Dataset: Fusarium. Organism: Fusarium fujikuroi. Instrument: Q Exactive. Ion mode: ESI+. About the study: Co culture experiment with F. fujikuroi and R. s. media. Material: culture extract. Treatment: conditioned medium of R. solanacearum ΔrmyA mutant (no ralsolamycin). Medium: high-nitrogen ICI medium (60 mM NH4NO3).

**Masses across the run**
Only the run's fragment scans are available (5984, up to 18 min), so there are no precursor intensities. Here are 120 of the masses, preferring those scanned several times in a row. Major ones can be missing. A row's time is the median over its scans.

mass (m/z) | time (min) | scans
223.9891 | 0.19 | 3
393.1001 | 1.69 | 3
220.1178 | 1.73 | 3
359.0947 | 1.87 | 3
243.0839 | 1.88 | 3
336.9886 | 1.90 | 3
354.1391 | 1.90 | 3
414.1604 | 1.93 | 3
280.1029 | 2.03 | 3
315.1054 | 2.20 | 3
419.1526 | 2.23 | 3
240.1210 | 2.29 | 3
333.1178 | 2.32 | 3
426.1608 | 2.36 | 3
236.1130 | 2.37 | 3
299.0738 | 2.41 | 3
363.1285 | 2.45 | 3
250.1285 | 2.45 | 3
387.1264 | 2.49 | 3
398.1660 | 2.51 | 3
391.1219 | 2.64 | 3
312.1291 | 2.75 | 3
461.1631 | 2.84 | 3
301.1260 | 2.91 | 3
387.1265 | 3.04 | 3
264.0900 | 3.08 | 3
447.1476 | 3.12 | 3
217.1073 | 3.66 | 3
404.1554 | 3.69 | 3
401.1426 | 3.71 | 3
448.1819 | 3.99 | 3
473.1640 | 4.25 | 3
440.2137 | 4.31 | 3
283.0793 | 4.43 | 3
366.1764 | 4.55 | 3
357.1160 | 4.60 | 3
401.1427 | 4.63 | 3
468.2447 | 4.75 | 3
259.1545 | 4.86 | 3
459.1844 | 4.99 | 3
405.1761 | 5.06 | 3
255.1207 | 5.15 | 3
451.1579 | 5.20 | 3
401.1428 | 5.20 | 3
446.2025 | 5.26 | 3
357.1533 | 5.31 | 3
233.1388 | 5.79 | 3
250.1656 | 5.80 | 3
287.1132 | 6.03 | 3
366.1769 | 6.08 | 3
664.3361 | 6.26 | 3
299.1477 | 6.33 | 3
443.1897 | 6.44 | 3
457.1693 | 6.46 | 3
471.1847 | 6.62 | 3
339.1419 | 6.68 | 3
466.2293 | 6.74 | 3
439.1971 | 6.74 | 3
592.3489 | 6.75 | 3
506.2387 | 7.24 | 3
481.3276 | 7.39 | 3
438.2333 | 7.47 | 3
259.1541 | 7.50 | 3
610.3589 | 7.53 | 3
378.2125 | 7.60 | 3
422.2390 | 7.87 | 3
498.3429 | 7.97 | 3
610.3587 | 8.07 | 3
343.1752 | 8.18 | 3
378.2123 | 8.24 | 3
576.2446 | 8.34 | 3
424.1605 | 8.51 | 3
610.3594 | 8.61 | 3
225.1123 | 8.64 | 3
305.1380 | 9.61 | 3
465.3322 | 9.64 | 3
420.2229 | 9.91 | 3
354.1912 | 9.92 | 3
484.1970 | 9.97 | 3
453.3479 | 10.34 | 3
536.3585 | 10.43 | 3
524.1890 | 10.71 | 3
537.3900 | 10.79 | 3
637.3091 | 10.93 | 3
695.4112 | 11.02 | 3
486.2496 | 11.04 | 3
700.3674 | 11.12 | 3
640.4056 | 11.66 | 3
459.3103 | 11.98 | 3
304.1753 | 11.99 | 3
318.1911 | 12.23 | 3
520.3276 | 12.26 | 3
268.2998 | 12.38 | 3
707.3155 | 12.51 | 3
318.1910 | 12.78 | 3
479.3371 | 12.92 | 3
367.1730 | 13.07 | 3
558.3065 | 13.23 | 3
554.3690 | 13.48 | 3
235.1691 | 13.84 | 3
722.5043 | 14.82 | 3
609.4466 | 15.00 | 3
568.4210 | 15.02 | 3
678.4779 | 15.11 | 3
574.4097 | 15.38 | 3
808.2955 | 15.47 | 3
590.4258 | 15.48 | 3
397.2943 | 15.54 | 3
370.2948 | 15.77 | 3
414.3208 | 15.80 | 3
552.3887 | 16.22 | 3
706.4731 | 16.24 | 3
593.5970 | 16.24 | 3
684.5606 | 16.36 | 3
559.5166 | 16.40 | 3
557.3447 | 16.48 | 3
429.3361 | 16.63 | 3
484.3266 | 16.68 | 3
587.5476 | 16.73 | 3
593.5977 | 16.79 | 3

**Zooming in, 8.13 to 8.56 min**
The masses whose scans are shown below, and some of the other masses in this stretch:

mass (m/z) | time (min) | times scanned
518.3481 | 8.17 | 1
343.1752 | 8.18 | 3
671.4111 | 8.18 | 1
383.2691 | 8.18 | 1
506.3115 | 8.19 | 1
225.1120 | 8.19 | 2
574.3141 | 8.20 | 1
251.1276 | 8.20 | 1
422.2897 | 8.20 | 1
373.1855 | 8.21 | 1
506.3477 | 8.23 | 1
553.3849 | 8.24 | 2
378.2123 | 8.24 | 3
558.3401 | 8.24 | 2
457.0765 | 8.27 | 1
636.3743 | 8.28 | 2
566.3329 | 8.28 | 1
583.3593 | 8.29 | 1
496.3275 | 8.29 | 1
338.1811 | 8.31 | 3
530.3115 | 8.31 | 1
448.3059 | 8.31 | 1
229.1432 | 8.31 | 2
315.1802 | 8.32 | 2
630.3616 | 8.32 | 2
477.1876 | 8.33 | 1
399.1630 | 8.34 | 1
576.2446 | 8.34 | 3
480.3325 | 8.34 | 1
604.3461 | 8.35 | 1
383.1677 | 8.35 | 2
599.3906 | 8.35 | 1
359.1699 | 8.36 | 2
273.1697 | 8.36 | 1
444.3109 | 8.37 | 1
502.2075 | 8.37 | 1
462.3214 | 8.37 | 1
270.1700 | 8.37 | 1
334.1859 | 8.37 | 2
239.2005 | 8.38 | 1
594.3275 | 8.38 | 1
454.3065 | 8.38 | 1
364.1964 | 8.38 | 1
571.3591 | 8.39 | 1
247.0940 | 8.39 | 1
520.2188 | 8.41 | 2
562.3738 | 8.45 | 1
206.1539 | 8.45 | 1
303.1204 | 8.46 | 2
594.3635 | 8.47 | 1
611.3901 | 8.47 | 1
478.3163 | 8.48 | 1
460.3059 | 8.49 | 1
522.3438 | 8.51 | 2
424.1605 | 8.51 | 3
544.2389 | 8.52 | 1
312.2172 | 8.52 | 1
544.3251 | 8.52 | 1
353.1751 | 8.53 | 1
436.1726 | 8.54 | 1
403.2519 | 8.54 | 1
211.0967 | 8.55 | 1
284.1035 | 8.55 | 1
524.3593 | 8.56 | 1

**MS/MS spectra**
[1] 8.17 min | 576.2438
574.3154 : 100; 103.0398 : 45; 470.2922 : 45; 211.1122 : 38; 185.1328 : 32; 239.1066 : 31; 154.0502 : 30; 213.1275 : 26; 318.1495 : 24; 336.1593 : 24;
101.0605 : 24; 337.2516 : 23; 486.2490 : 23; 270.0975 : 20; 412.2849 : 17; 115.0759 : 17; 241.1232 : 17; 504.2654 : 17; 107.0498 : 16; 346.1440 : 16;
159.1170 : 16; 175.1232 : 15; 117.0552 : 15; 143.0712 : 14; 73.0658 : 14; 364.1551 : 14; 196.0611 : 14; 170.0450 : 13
Ion C29H38NO11+, likely [M+H]+ of C29H37NO11; structure open.
Assigned peaks:
73.0658 C4H9O+
101.0605 C5H9O2+
103.0398 C4H7O3+
107.0498 C7H7O+
115.0759 C6H11O2+
117.0552 C5H9O3+
154.0502 C7H8NO3+
159.1170 C12H15+
170.0450 C7H8NO4+
185.1328 C14H17+
196.0611 C9H10NO4+
211.1122 C15H15O+
213.1275 C15H17O+
239.1066 C16H15O2+
241.1232 C16H17O2+
270.0975 C12H16NO6+
318.1495 C21H20NO2+
336.1593 C21H22NO3+
346.1440 C19H22O6+•
364.1551 C22H22NO4+
486.2490 C27H36NO7+ (C2H2O4 lost)

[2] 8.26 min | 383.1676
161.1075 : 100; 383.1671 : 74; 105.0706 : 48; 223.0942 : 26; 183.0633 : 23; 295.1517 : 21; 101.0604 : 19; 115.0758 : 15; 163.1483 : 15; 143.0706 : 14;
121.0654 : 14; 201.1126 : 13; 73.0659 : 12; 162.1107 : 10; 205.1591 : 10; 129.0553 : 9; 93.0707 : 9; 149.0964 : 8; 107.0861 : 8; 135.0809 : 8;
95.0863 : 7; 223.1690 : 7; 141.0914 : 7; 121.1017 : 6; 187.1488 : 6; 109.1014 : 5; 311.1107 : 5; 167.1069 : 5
By mass alone: 163.1483 C12H19+, 161.1075 C10H13N2+, 121.1017 C9H13+, 109.1014 C8H13+, 107.0861 C8H11+, 105.0706 C8H9+, 101.0604 C5H9O2+, 95.0863 C7H11+, 93.0707 C7H9+, 73.0659 C4H9O+. Ranked ion formulas (unconfirmed): C15H23N6O6+, score 0.14.

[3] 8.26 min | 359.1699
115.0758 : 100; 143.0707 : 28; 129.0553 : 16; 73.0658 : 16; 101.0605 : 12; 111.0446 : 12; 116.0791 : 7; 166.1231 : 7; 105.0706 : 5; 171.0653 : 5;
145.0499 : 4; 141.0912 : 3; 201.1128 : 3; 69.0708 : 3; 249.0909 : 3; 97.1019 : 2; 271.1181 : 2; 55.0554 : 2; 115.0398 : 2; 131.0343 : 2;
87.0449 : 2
Ranked ion formulas (unconfirmed): C17H27O8+, score 0.72. The first would be C17H26O8 as [M+H]+. Assuming C17H27O8+: fragment formulas: 171.0653 C8H11O4+, 145.0499 C6H9O4+, 129.0553 C6H9O3+, 115.0758 C6H11O2+, 111.0446 C6H7O2+, 105.0706 C8H9+, 101.0605 C5H9O2+, 73.0658 C4H9O+.

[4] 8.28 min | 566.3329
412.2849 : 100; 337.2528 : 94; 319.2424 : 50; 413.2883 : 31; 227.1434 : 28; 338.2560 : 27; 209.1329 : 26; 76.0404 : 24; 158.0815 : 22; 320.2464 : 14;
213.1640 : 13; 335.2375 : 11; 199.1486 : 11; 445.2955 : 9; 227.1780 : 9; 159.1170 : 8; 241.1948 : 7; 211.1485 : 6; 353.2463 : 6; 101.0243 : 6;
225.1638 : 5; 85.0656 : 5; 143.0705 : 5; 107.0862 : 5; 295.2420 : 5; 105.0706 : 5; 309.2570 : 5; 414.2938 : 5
[M+H]+ of C30H47NO9; best candidate, uncertain: CC(CCC(=O)NCC(=O)O)C1CCC2C3C(O)CC4CC(OC(=O)CCC(=O)O)CCC4(C)C3CC(O)C12C. Likely class: Steroids and steroid derivatives.
Assigned peaks:
76.0404 C2H6NO2+
85.0656 C5H9O+
101.0243 C4H5O3+
105.0706 C8H9+
107.0862 C8H11+
158.0815 C7H12NO3+
159.1170 C12H15+
199.1486 C15H19+
209.1329 C16H17+
211.1485 C16H19+
213.1640 C16H21+
225.1638 C17H21+
227.1434 C16H19O+
241.1948 C18H25+
295.2420 C22H31+
309.2570 C23H33+
337.2528 C24H33O+
412.2849 C26H38NO3+ (C4H10O6 lost)
445.2955 C27H41O5+ (C3H7NO4 lost)
Structure candidates for C30H47NO9 [M+H]+, most likely first:
70% CC(CCC(=O)NCC(=O)O)C1CCC2C3C(O)CC4CC(OC(=O)CCC(=O)O)CCC4(C)C3CC(O)C12C
30% not listed

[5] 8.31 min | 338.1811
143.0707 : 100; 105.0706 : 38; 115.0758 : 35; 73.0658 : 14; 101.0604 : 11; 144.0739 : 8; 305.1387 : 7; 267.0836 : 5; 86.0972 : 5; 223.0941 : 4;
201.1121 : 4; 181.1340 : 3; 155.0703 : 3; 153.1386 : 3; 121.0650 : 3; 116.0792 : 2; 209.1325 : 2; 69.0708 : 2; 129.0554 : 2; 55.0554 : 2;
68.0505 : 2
Best ion formula, uncertain: C14H28NO8+. This ion alone may not settle the call.
Assigned peaks:
73.0658 C4H9O+
86.0972 C5H12N+
101.0604 C5H9O2+
105.0706 C8H9+
115.0758 C6H11O2+

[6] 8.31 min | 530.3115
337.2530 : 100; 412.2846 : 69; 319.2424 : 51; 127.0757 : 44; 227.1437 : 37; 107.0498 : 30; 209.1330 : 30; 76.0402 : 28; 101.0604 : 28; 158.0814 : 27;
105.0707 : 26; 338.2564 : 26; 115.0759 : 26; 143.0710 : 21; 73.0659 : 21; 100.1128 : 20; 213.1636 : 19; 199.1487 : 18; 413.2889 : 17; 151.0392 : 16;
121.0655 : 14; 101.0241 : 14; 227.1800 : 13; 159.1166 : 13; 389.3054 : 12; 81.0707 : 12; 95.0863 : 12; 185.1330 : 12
Appears at about the same time as scan 4, and together they fit one molecule, C30H47NO9, as [M+H]+ there and [M+H-2H2O]+ here. Going by this scan only: Ranked ion formulas (unconfirmed): C30H44NO7+, score 0.54. Assuming C30H44NO7+: assigned ions: 412.2846 C26H38NO3+, 389.3054 C25H41O3+, 337.2530 C24H33O+, 319.2424 C24H31+, 227.1800 C17H23+, 227.1437 C16H19O+, 213.1636 C16H21+, 209.1330 C16H17+, 199.1487 C15H19+, 185.1330 C14H17+, 159.1166 C12H15+, 158.0814 C7H12NO3+, 151.0392 C8H7O3+, 127.0757 C7H11O2+, 121.0655 C8H9O+, 115.0759 C6H11O2+, 107.0498 C7H7O+, 105.0707 C8H9+, 101.0604 C5H9O2+, 101.0241 C4H5O3+, 100.1128 C6H14N+, 95.0863 C7H11+, 81.0707 C6H9+, 76.0402 C2H6NO2+, 73.0659 C4H9O+.

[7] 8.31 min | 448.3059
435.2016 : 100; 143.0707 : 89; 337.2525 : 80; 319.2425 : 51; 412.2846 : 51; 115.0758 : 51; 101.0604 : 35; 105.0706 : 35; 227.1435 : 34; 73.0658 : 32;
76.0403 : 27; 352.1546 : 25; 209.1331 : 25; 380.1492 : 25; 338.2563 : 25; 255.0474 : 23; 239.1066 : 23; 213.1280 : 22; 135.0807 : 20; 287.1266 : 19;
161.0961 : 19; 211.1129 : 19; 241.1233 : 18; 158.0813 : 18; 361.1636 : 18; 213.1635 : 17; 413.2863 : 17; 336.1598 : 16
Best ion formula, uncertain: C26H42NO5+. Likely class: Steroids and steroid derivatives.
Assigned peaks:
73.0658 C4H9O+
76.0403 C2H6NO2+
101.0604 C5H9O2+
105.0706 C8H9+
115.0758 C6H11O2+
135.0807 C9H11O+
158.0813 C7H12NO3+
161.0961 C11H13O+
209.1331 C16H17+
211.1129 C15H15O+
213.1280 C15H17O+
213.1635 C16H21+
227.1435 C16H19O+
239.1066 C16H15O2+
241.1233 C16H17O2+
319.2425 C24H31+
337.2525 C24H33O+
412.2846 C26H38NO3+ (2 H2O lost)

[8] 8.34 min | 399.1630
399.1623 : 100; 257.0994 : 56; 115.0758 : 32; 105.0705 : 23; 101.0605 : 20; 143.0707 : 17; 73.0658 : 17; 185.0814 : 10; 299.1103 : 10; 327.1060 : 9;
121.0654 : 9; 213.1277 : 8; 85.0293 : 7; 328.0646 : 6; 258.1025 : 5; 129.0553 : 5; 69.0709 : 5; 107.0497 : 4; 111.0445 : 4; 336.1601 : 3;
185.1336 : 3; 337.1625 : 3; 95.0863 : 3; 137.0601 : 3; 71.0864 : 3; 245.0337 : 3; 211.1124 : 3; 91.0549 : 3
By mass alone: 105.0705 C8H9+, 101.0605 C5H9O2+, 95.0863 C7H11+, 91.0549 C7H7+, 85.0293 C4H5O2+, 73.0658 C4H9O+, 71.0864 C5H11+, 69.0709 C5H9+. Ranked ion formulas (unconfirmed): C23H27O4S+, score 0.26; C17H28NaO9+, score 0.15.

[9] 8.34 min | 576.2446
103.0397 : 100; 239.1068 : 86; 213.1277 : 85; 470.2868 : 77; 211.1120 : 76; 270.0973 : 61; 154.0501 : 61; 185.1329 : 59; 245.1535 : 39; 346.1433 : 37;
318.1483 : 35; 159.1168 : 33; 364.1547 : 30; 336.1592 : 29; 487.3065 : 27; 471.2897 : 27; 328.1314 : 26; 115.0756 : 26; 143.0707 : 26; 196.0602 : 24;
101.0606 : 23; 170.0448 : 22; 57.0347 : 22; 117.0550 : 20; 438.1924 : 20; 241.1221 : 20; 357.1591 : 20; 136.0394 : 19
Ion C29H38NO11+, likely [M+H]+ of C29H37NO11; structure open.
Assigned peaks:
57.0347 C3H5O+
101.0606 C5H9O2+
103.0397 C4H7O3+
115.0756 C6H11O2+
117.0550 C5H9O3+
136.0394 C7H6NO2+
154.0501 C7H8NO3+
159.1168 C12H15+
170.0448 C7H8NO4+
185.1329 C14H17+
196.0602 C9H10NO4+
211.1120 C15H15O+
213.1277 C15H17O+
239.1068 C16H15O2+
241.1221 C16H17O2+
245.1535 C16H21O2+
270.0973 C12H16NO6+
318.1483 C21H20NO2+
328.1314 C19H20O5+•
336.1592 C21H22NO3+
346.1433 C19H22O6+•
357.1591 C20H23NO5+•
364.1547 C22H22NO4+
438.1924 C25H28NO6+ (C4H10O5 lost)

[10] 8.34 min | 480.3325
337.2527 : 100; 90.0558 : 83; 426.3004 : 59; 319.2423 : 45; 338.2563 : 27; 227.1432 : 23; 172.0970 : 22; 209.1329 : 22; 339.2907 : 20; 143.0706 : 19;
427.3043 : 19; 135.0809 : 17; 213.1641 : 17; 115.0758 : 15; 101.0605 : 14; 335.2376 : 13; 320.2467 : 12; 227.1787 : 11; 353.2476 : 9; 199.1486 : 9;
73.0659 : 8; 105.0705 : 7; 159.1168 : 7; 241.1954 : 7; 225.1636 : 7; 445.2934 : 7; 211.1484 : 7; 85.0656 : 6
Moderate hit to Ala-CA, C1(O)CCC2(C)C(C1)CC(O)C1C2CC(O)C2(C)C(C(C)CCC(=O)NC(C)C(=O)O)CCC12; C27H45NO6 as [M+H]+. The formula is firmer than the structure.
Assigned peaks:
90.0558 C3H8NO2+
105.0705 C8H9+
159.1168 C12H15+
172.0970 C8H14NO3+
199.1486 C15H19+
209.1329 C16H17+
211.1484 C16H19+
213.1641 C16H21+
225.1636 C17H21+
227.1432 C16H19O+
241.1954 C18H25+
319.2423 C24H31+
337.2527 C24H33O+
426.3004 C27H40NO3+ (3 H2O lost)

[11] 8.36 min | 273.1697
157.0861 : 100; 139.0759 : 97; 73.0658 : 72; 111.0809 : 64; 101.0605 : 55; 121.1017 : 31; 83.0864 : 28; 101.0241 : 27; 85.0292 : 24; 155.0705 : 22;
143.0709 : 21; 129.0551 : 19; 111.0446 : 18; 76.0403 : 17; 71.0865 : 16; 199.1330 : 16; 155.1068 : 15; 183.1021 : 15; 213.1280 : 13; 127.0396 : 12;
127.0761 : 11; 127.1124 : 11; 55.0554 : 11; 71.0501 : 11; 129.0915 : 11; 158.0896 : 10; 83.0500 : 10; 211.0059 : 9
Best ion formula, uncertain: C14H25O5+. This ion alone may not settle the call.
Assigned peaks:
55.0554 C4H7+
71.0501 C4H7O+
71.0865 C5H11+
73.0658 C4H9O+
83.0500 C5H7O+ (C9H18O4 lost)
83.0864 C6H11+ (C8H14O5 lost)
85.0292 C4H5O2+ (C10H20O3 lost)
101.0241 C4H5O3+ (C10H20O2 lost)
101.0605 C5H9O2+ (C9H16O3 lost)
111.0446 C6H7O2+ (C8H18O3 lost)
111.0809 C7H11O+ (C7H14O4 lost)
121.1017 C9H13+ (C5H12O5 lost)
127.0396 C6H7O3+ (C8H18O2 lost)
127.0761 C7H11O2+ (C7H14O3 lost)
127.1124 C8H15O+ (C6H10O4 lost)
129.0551 C6H9O3+ (C8H16O2 lost)
129.0915 C7H13O2+ (C7H12O3 lost)
139.0759 C8H11O2+ (C6H14O3 lost)
155.0705 C8H11O3+ (C6H14O2 lost)
155.1068 C9H15O2+ (C5H10O3 lost)
157.0861 C8H13O3+ (C6H12O2 lost)
183.1021 C10H15O3+ (C4H10O2 lost)
199.1330 C11H19O3+ (C3H6O2 lost)

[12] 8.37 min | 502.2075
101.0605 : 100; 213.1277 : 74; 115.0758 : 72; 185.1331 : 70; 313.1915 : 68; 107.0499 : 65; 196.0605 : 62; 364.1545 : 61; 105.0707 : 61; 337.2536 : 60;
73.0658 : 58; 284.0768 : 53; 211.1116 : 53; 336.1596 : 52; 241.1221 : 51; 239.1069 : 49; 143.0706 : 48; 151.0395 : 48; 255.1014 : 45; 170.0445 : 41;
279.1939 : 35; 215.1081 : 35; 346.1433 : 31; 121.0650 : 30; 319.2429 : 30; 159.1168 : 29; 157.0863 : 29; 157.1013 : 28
Ion C26H32NO9+, likely [M+H]+ of C26H31NO9; structure open. A better scan would help confirm this.
Assigned peaks:
73.0658 C4H9O+
101.0605 C5H9O2+
105.0707 C8H9+
107.0499 C7H7O+
115.0758 C6H11O2+
121.0650 C8H9O+
151.0395 C8H7O3+
157.0863 C8H13O3+
157.1013 C12H13+
159.1168 C12H15+
170.0445 C7H8NO4+
185.1331 C14H17+
196.0605 C9H10NO4+
211.1116 C15H15O+
213.1277 C15H17O+
215.1081 C14H15O2+
239.1069 C16H15O2+
241.1221 C16H17O2+
255.1014 C16H15O3+
284.0768 C12H14NO7+
313.1915 C16H27NO5+•
336.1596 C21H22NO3+ (C5H10O6 lost)
346.1433 C19H22O6+•
364.1545 C22H22NO4+ (C4H10O5 lost)

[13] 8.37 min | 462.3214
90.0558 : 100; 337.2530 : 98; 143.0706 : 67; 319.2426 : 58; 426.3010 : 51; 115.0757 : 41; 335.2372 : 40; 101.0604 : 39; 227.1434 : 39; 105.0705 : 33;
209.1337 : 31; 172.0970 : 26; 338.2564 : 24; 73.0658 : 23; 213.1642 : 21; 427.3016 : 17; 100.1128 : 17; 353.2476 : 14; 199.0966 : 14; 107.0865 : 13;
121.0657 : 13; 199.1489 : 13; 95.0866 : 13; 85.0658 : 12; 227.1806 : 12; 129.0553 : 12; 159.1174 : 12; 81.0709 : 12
Elutes with scan 10, and together they fit one molecule, C27H45NO6, as [M+H]+ there and [M+H-H2O]+ here. The ion is then C27H44NO5+.
Assigned peaks:
73.0658 C4H9O+
81.0709 C6H9+
85.0658 C5H9O+
90.0558 C3H8NO2+
95.0866 C7H11+
100.1128 C6H14N+
101.0604 C5H9O2+
105.0705 C8H9+
107.0865 C8H11+
115.0757 C6H11O2+
121.0657 C8H9O+
129.0553 C6H9O3+
159.1174 C12H15+
172.0970 C8H14NO3+
199.0966 C10H15O4+
199.1489 C15H19+
209.1337 C16H17+
213.1642 C16H21+
227.1434 C16H19O+
227.1806 C17H23+
319.2426 C24H31+
335.2372 C24H31O+
337.2530 C24H33O+
353.2476 C24H33O2+
426.3010 C27H40NO3+ (2 H2O lost)

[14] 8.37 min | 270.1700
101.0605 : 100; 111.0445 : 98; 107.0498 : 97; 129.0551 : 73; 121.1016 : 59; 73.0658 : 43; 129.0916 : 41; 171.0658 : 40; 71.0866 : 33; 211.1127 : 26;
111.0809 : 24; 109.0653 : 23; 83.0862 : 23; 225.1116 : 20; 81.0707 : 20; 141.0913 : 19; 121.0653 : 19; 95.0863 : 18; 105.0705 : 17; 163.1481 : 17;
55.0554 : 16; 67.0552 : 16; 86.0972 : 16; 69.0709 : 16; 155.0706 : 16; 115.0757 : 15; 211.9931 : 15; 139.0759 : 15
Best ion formula, uncertain: C14H24NO4+.
Assigned peaks:
55.0554 C4H7+
67.0552 C5H7+
69.0709 C5H9+
71.0866 C5H11+ (C9H13NO4 lost)
73.0658 C4H9O+ (C10H15NO3 lost)
81.0707 C6H9+ (C8H15NO4 lost)
83.0862 C6H11+ (C8H13NO4 lost)
86.0972 C5H12N+ (C9H12O4 lost)
95.0863 C7H11+ (C7H13NO4 lost)
101.0605 C5H9O2+ (C9H15NO2 lost)
105.0705 C8H9+ (C6H15NO4 lost)
107.0498 C7H7O+ (C7H17NO3 lost)
109.0653 C7H9O+ (C7H15NO3 lost)
111.0445 C6H7O2+ (C8H17NO2 lost)
111.0809 C7H11O+ (C7H13NO3 lost)
115.0757 C6H11O2+ (C8H13NO2 lost)
121.0653 C8H9O+ (C6H15NO3 lost)
121.1016 C9H13+ (C5H11NO4 lost)
129.0551 C6H9O3+ (C8H15NO lost)
129.0916 C7H13O2+ (C7H11NO2 lost)
139.0759 C8H11O2+ (C6H13NO2 lost)
141.0913 C8H13O2+ (C6H11NO2 lost)
155.0706 C8H11O3+ (C6H13NO lost)
163.1481 C12H19+ (C2H5NO4 lost)
171.0658 C8H11O4+ (C6H13N lost)
225.1116 C12H17O4+ (C2H7N lost)

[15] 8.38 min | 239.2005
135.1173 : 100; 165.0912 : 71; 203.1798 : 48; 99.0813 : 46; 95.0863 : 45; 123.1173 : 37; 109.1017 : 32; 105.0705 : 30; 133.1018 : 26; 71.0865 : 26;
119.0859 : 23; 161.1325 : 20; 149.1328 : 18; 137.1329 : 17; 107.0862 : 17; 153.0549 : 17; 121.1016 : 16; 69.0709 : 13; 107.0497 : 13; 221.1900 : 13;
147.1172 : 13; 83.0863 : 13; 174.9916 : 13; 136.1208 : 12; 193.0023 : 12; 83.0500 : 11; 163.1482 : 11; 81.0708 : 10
Ion C15H27O2+, likely [M+H]+ of C15H26O2; structure open.
Assigned peaks:
69.0709 C5H9+ (C10H18O2 lost)
71.0865 C5H11+ (C10H16O2 lost)
81.0708 C6H9+ (C9H18O2 lost)
83.0500 C5H7O+ (C10H20O lost)
83.0863 C6H11+ (C9H16O2 lost)
95.0863 C7H11+ (C8H16O2 lost)
99.0813 C6H11O+ (C9H16O lost)
105.0705 C8H9+
107.0497 C7H7O+
107.0862 C8H11+ (C7H16O2 lost)
109.1017 C8H13+ (C7H14O2 lost)
119.0859 C9H11+
121.1016 C9H13+ (C6H14O2 lost)
123.1173 C9H15+ (C6H12O2 lost)
135.1173 C10H15+ (C5H12O2 lost)
137.1329 C10H17+ (C5H10O2 lost)
149.1328 C11H17+ (C4H10O2 lost)
161.1325 C12H17+
163.1482 C12H19+ (C3H8O2 lost)
203.1798 C15H23+ (2 H2O lost)
221.1900 C15H25O+ (H2O lost)
Structure candidates for C15H26O2 [M+H]+, most likely first:
22% Bisabolol oxide A, CC1=CCC(C2(C)CCC(O)C(C)(C)O2)CC1
7% Bisabolol oxide B, CC1=CCC(C2(C)CCC(C(C)(C)O)O2)CC1
5% Armillariol A, CC1=CCC(C(C)=CCC(O)C(C)(C)O)CC1
66% not listed

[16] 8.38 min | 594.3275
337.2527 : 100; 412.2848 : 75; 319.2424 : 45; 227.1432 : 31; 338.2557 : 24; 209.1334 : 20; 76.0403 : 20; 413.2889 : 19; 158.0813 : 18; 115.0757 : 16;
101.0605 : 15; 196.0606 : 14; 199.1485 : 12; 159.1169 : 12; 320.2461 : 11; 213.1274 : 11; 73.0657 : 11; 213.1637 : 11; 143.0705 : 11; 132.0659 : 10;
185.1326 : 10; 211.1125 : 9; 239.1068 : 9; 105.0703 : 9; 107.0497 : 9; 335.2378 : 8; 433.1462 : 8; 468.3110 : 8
By mass alone: 159.1169 C12H15+, 132.0659 C5H10NO3+, 105.0703 C8H9+, 101.0605 C5H9O2+, 76.0403 C2H6NO2+, 73.0657 C4H9O+. Ranked ion formulas (unconfirmed): C31H48NO10+, score 0.34.

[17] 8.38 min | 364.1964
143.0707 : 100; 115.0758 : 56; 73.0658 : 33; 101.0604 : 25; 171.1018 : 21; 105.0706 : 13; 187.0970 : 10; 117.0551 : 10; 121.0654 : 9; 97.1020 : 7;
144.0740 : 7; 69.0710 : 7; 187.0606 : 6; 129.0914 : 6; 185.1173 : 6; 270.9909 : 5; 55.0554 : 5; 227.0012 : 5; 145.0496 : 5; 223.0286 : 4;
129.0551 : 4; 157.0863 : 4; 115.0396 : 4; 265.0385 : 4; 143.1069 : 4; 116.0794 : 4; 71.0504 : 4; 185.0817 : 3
Ion C16H30NO8+, likely [M+NH4]+ of C16H26O8; structure open.
Assigned peaks:
55.0554 C4H7+
69.0710 C5H9+
73.0658 C4H9O+
97.1020 C7H13+
101.0604 C5H9O2+
105.0706 C8H9+
115.0396 C5H7O3+
115.0758 C6H11O2+
117.0551 C5H9O3+
121.0654 C8H9O+
129.0551 C6H9O3+
129.0914 C7H13O2+
143.1069 C8H15O2+
145.0496 C6H9O4+
157.0863 C8H13O3+
171.1018 C9H15O3+ (C7H15NO5 lost)
185.1173 C10H17O3+ (C6H13NO5 lost)
187.0606 C8H11O5+ (C8H19NO3 lost)
187.0970 C9H15O4+ (C7H15NO4 lost)

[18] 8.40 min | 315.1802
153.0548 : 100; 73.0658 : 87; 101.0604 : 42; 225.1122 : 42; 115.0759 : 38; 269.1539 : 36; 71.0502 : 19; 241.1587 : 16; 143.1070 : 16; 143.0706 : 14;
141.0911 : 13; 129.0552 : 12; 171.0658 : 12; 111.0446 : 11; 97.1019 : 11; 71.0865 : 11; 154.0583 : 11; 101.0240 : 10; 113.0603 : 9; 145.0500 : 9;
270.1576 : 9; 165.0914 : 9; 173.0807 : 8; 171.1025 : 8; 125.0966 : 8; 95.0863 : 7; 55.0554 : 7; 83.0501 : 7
Best ion formula, uncertain: C16H27O6+.
Assigned peaks:
55.0554 C4H7+
71.0502 C4H7O+
71.0865 C5H11+
73.0658 C4H9O+
83.0501 C5H7O+
95.0863 C7H11+
97.1019 C7H13+
101.0240 C4H5O3+
101.0604 C5H9O2+
111.0446 C6H7O2+
113.0603 C6H9O2+
115.0759 C6H11O2+
125.0966 C8H13O+ (C8H14O5 lost)
129.0552 C6H9O3+ (C10H18O3 lost)
141.0911 C8H13O2+ (C8H14O4 lost)
143.1070 C8H15O2+ (C8H12O4 lost)
145.0500 C6H9O4+ (C10H18O2 lost)
153.0548 C8H9O3+ (C8H18O3 lost)
165.0914 C10H13O2+ (C6H14O4 lost)
171.0658 C8H11O4+ (C8H16O2 lost)
171.1025 C9H15O3+ (C7H12O3 lost)
173.0807 C8H13O4+ (C8H14O2 lost)
225.1122 C12H17O4+ (C4H10O2 lost)

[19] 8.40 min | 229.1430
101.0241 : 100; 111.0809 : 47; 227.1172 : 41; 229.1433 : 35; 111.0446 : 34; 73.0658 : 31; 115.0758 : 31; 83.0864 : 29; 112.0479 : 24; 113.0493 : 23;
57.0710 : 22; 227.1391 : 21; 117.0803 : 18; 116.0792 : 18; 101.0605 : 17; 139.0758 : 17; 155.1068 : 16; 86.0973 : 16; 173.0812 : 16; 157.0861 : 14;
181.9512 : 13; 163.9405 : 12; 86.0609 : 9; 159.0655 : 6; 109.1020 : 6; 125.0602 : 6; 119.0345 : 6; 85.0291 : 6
Precursor loses C4H8 to 173.0812, C6H10O4 to 83.0864. By mass alone: 109.1020 C8H13+, 101.0605 C5H9O2+, 101.0241 C4H5O3+, 86.0973 C5H12N+, 85.0291 C4H5O2+, 83.0864 C6H11+, 73.0658 C4H9O+, 57.0710 C4H9+. Possible markers: 86.0973 (leucine or isoleucine immonium).

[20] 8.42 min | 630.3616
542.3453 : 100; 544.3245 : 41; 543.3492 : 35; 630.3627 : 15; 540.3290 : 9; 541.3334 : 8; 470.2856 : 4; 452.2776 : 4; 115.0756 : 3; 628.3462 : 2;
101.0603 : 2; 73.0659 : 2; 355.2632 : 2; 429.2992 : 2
Ranked ion formulas (unconfirmed): C33H53NNaO9+, score 0.24.

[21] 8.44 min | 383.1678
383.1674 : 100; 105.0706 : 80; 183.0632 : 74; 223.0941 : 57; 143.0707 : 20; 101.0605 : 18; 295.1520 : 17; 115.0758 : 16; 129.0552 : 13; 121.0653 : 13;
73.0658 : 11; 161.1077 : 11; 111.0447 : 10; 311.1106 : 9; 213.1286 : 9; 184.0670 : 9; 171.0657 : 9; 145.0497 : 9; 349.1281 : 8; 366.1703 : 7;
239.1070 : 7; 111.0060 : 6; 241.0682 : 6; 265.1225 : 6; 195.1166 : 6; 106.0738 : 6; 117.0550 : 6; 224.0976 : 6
Best ion formula, uncertain: C22H24NO5+. What was isolated is the M+1 isotope of that ion.

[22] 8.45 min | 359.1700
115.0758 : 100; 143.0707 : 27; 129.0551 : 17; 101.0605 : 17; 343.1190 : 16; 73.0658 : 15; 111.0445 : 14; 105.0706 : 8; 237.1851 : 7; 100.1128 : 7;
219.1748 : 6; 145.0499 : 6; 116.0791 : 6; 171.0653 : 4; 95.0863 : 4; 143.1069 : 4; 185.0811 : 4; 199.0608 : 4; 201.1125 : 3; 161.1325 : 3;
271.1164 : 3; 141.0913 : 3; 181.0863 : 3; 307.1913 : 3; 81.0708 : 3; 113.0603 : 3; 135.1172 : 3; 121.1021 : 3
Best ion formula, uncertain: C17H27O8+. The call may need more than this one scan.
Assigned peaks:
73.0658 C4H9O+
95.0863 C7H11+
101.0605 C5H9O2+
105.0706 C8H9+
111.0445 C6H7O2+
115.0758 C6H11O2+
129.0551 C6H9O3+
145.0499 C6H9O4+
171.0653 C8H11O4+ (C9H16O4 lost)
219.1748 C15H23O+ (C2H4O7 lost)
237.1851 C15H25O2+ (C2H2O6 lost)

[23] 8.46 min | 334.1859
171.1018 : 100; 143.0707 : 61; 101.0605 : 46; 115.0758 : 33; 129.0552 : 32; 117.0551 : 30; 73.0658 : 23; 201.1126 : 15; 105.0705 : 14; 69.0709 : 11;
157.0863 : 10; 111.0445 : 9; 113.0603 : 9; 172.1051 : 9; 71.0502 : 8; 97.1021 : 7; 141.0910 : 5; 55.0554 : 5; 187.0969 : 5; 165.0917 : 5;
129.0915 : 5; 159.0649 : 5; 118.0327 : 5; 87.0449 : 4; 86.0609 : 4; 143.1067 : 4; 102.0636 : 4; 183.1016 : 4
Ion C15H28NO7+, likely [M+NH4]+ of C15H24O7; structure open.
Assigned peaks:
55.0554 C4H7+
69.0709 C5H9+
71.0502 C4H7O+
73.0658 C4H9O+
87.0449 C4H7O2+
97.1021 C7H13+
101.0605 C5H9O2+
105.0705 C8H9+
111.0445 C6H7O2+
113.0603 C6H9O2+
115.0758 C6H11O2+
117.0551 C5H9O3+
129.0552 C6H9O3+
129.0915 C7H13O2+
141.0910 C8H13O2+ (C7H15NO5 lost)
143.1067 C8H15O2+ (C7H13NO5 lost)
157.0863 C8H13O3+ (C7H15NO4 lost)
159.0649 C7H11O4+ (C8H17NO3 lost)
165.0917 C10H13O2+
171.1018 C9H15O3+ (C6H13NO4 lost)
187.0969 C9H15O4+ (C6H13NO3 lost)
201.1126 C10H17O4+ (C5H11NO3 lost)

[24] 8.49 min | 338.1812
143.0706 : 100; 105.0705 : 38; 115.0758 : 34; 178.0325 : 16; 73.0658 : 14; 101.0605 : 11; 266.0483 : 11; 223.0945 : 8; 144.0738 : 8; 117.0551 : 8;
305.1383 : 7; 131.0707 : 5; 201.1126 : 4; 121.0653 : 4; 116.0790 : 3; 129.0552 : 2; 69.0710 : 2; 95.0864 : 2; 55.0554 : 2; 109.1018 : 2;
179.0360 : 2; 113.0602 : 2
Best ion formula, uncertain: C14H28NO8+. This ion alone may not settle the call.
Assigned peaks:
73.0658 C4H9O+
101.0605 C5H9O2+
105.0705 C8H9+
115.0758 C6H11O2+
117.0551 C5H9O3+
131.0707 C6H11O3+
201.1126 C10H17O4+ (C4H11NO4 lost)

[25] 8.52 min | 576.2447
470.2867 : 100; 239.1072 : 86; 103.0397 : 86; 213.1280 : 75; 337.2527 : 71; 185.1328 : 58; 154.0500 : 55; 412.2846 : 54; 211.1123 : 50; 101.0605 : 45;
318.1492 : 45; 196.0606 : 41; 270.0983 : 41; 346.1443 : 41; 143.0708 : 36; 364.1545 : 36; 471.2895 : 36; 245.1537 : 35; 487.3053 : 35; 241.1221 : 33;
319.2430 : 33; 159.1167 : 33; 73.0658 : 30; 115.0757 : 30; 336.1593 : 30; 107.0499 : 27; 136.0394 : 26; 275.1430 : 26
Ion C29H38NO11+, likely [M+H]+ of C29H37NO11; structure open.
Assigned peaks:
73.0658 C4H9O+
101.0605 C5H9O2+
103.0397 C4H7O3+
107.0499 C7H7O+
115.0757 C6H11O2+
136.0394 C7H6NO2+
154.0500 C7H8NO3+
159.1167 C12H15+
185.1328 C14H17+
196.0606 C9H10NO4+
211.1123 C15H15O+
213.1280 C15H17O+
239.1072 C16H15O2+
241.1221 C16H17O2+
245.1537 C16H21O2+
270.0983 C12H16NO6+
275.1430 C20H19O+
318.1492 C21H20NO2+
319.2430 C24H31+
336.1593 C21H22NO3+
337.2527 C24H33O+
346.1443 C19H22O6+•
364.1545 C22H22NO4+

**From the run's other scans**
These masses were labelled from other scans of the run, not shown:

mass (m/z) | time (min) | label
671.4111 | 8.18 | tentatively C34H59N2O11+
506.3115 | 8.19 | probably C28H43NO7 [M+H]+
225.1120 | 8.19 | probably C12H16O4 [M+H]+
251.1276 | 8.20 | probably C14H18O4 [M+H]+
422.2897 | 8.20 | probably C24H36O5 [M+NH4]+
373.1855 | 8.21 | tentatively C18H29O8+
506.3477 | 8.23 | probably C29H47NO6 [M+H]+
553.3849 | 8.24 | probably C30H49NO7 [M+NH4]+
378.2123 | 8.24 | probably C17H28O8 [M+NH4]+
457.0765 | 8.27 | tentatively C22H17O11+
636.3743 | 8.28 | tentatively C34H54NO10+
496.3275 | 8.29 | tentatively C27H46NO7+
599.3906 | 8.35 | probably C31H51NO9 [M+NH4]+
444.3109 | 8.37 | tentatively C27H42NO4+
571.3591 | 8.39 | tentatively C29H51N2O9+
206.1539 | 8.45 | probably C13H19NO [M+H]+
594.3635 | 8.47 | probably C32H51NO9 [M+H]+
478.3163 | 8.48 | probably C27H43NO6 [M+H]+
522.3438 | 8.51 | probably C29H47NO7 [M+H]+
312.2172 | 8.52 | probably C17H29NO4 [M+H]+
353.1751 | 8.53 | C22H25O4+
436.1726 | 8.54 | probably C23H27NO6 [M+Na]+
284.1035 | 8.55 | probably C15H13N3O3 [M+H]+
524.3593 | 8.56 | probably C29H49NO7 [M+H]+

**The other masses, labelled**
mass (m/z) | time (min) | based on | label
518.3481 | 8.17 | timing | probably [M+H-H2O]+ of the molecule that gives 553.3849 (C30H49NO7)
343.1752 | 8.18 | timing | probably [M+H-H2O]+ of the molecule that gives 378.2123 (C17H28O8)
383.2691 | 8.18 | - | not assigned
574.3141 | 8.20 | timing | probably [M+K]+ of the molecule that gives 553.3849 (C30H49NO7)
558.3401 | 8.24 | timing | probably [M+Na]+ of the molecule that gives 553.3849 (C30H49NO7)
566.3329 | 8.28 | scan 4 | tentatively CC(CCC(=O)NCC(=O)O)C1CCC2C3C(O)CC4CC(OC(=O)CCC(=O)O)CCC4(C)C3CC(O)C12C, C30H47NO9 [M+H]+
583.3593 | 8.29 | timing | probably [M+NH4]+ of the molecule that gives 566.3329 (C30H47NO9)
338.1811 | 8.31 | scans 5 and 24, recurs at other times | tentatively C14H28NO8+ (perhaps background, or a peak's tail)
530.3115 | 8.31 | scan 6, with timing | probably [M+H-2H2O]+ of the molecule that gives 566.3329 (C30H47NO9)
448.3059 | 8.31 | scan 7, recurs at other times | tentatively C26H42NO5+ (perhaps background, or a peak's tail)
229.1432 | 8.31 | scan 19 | not assigned
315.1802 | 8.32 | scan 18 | tentatively C16H27O6+
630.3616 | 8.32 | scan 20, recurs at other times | not assigned (perhaps background, or a peak's tail)
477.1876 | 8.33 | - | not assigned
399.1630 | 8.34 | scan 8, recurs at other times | not assigned (perhaps background, or a peak's tail)
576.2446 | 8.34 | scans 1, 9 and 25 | probably C29H37NO11 [M+H]+
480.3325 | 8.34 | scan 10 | tentatively Ala-CA or an isomer, C27H45NO6 [M+H]+
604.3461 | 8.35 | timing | probably [M+Na]+ of the molecule that gives 599.3906 (C31H51NO9)
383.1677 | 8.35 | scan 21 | perhaps an isotope peak of C22H24NO5+
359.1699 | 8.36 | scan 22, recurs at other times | tentatively C17H27O8+ (perhaps background, or a peak's tail)
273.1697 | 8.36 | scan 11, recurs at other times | tentatively C14H25O5+ (perhaps background, or a peak's tail)
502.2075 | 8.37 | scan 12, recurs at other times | probably C26H31NO9 [M+H]+ (perhaps background, or a peak's tail)
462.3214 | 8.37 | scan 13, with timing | probably [M+H-H2O]+ of the molecule that gives 480.3325 (tentatively Ala-CA or an isomer)
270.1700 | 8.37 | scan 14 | tentatively C14H24NO4+
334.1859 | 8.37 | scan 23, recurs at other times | probably C15H24O7 [M+NH4]+ (perhaps background, or a peak's tail)
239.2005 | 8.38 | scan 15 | probably C15H26O2 [M+H]+
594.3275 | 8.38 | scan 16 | not assigned
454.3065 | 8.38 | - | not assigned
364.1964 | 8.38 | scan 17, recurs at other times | probably C16H26O8 [M+NH4]+ (perhaps background, or a peak's tail)
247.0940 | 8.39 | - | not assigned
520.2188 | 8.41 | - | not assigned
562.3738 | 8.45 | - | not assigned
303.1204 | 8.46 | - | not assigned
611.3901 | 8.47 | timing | probably [M+NH4]+ of the molecule that gives 594.3635 (C32H51NO9)
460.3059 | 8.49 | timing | probably [M+H-H2O]+ of the molecule that gives 478.3163 (C27H43NO6)
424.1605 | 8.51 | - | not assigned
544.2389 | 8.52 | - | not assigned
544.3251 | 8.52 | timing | probably [M+Na]+ of the molecule that gives 522.3438 (C29H47NO7)
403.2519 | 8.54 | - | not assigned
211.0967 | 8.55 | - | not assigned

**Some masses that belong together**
- At 8.24 min, 4 masses probably come from one molecule, C30H49NO7: 553.3849 [M+NH4]+, 558.3401 [M+Na]+, 574.3141 [M+K]+ and 518.3481 [M+H-H2O]+.
- At 8.24 min, 2 masses probably come from one molecule, C17H28O8: 378.2123 [M+NH4]+ and 343.1752 [M+H-H2O]+.
- At 8.28 min, 3 masses probably come from one molecule, tentatively CC(CCC(=O)NCC(=O)O)C1CCC2C3C(O)CC4CC(OC(=O)CCC(=O)O)CCC4(C)C3CC(O)C12C (C30H47NO9): 566.3329 [M+H]+, 583.3593 [M+NH4]+ and 530.3115 [M+H-2H2O]+.
- At 8.34 min, 2 masses probably come from one molecule, tentatively Ala-CA or an isomer (C27H45NO6): 480.3325 [M+H]+ and 462.3214 [M+H-H2O]+.
- At 8.35 min, 2 masses probably come from one molecule, C31H51NO9: 599.3906 [M+NH4]+ and 604.3461 [M+Na]+.
- At 8.47 min, 2 masses probably come from one molecule, C32H51NO9: 594.3635 [M+H]+ and 611.3901 [M+NH4]+.
- At 8.48 min, 2 masses probably come from one molecule, C27H43NO6: 478.3163 [M+H]+ and 460.3059 [M+H-H2O]+.
- At 8.51 min, 2 masses probably come from one molecule, C29H47NO7: 522.3438 [M+H]+ and 544.3251 [M+Na]+.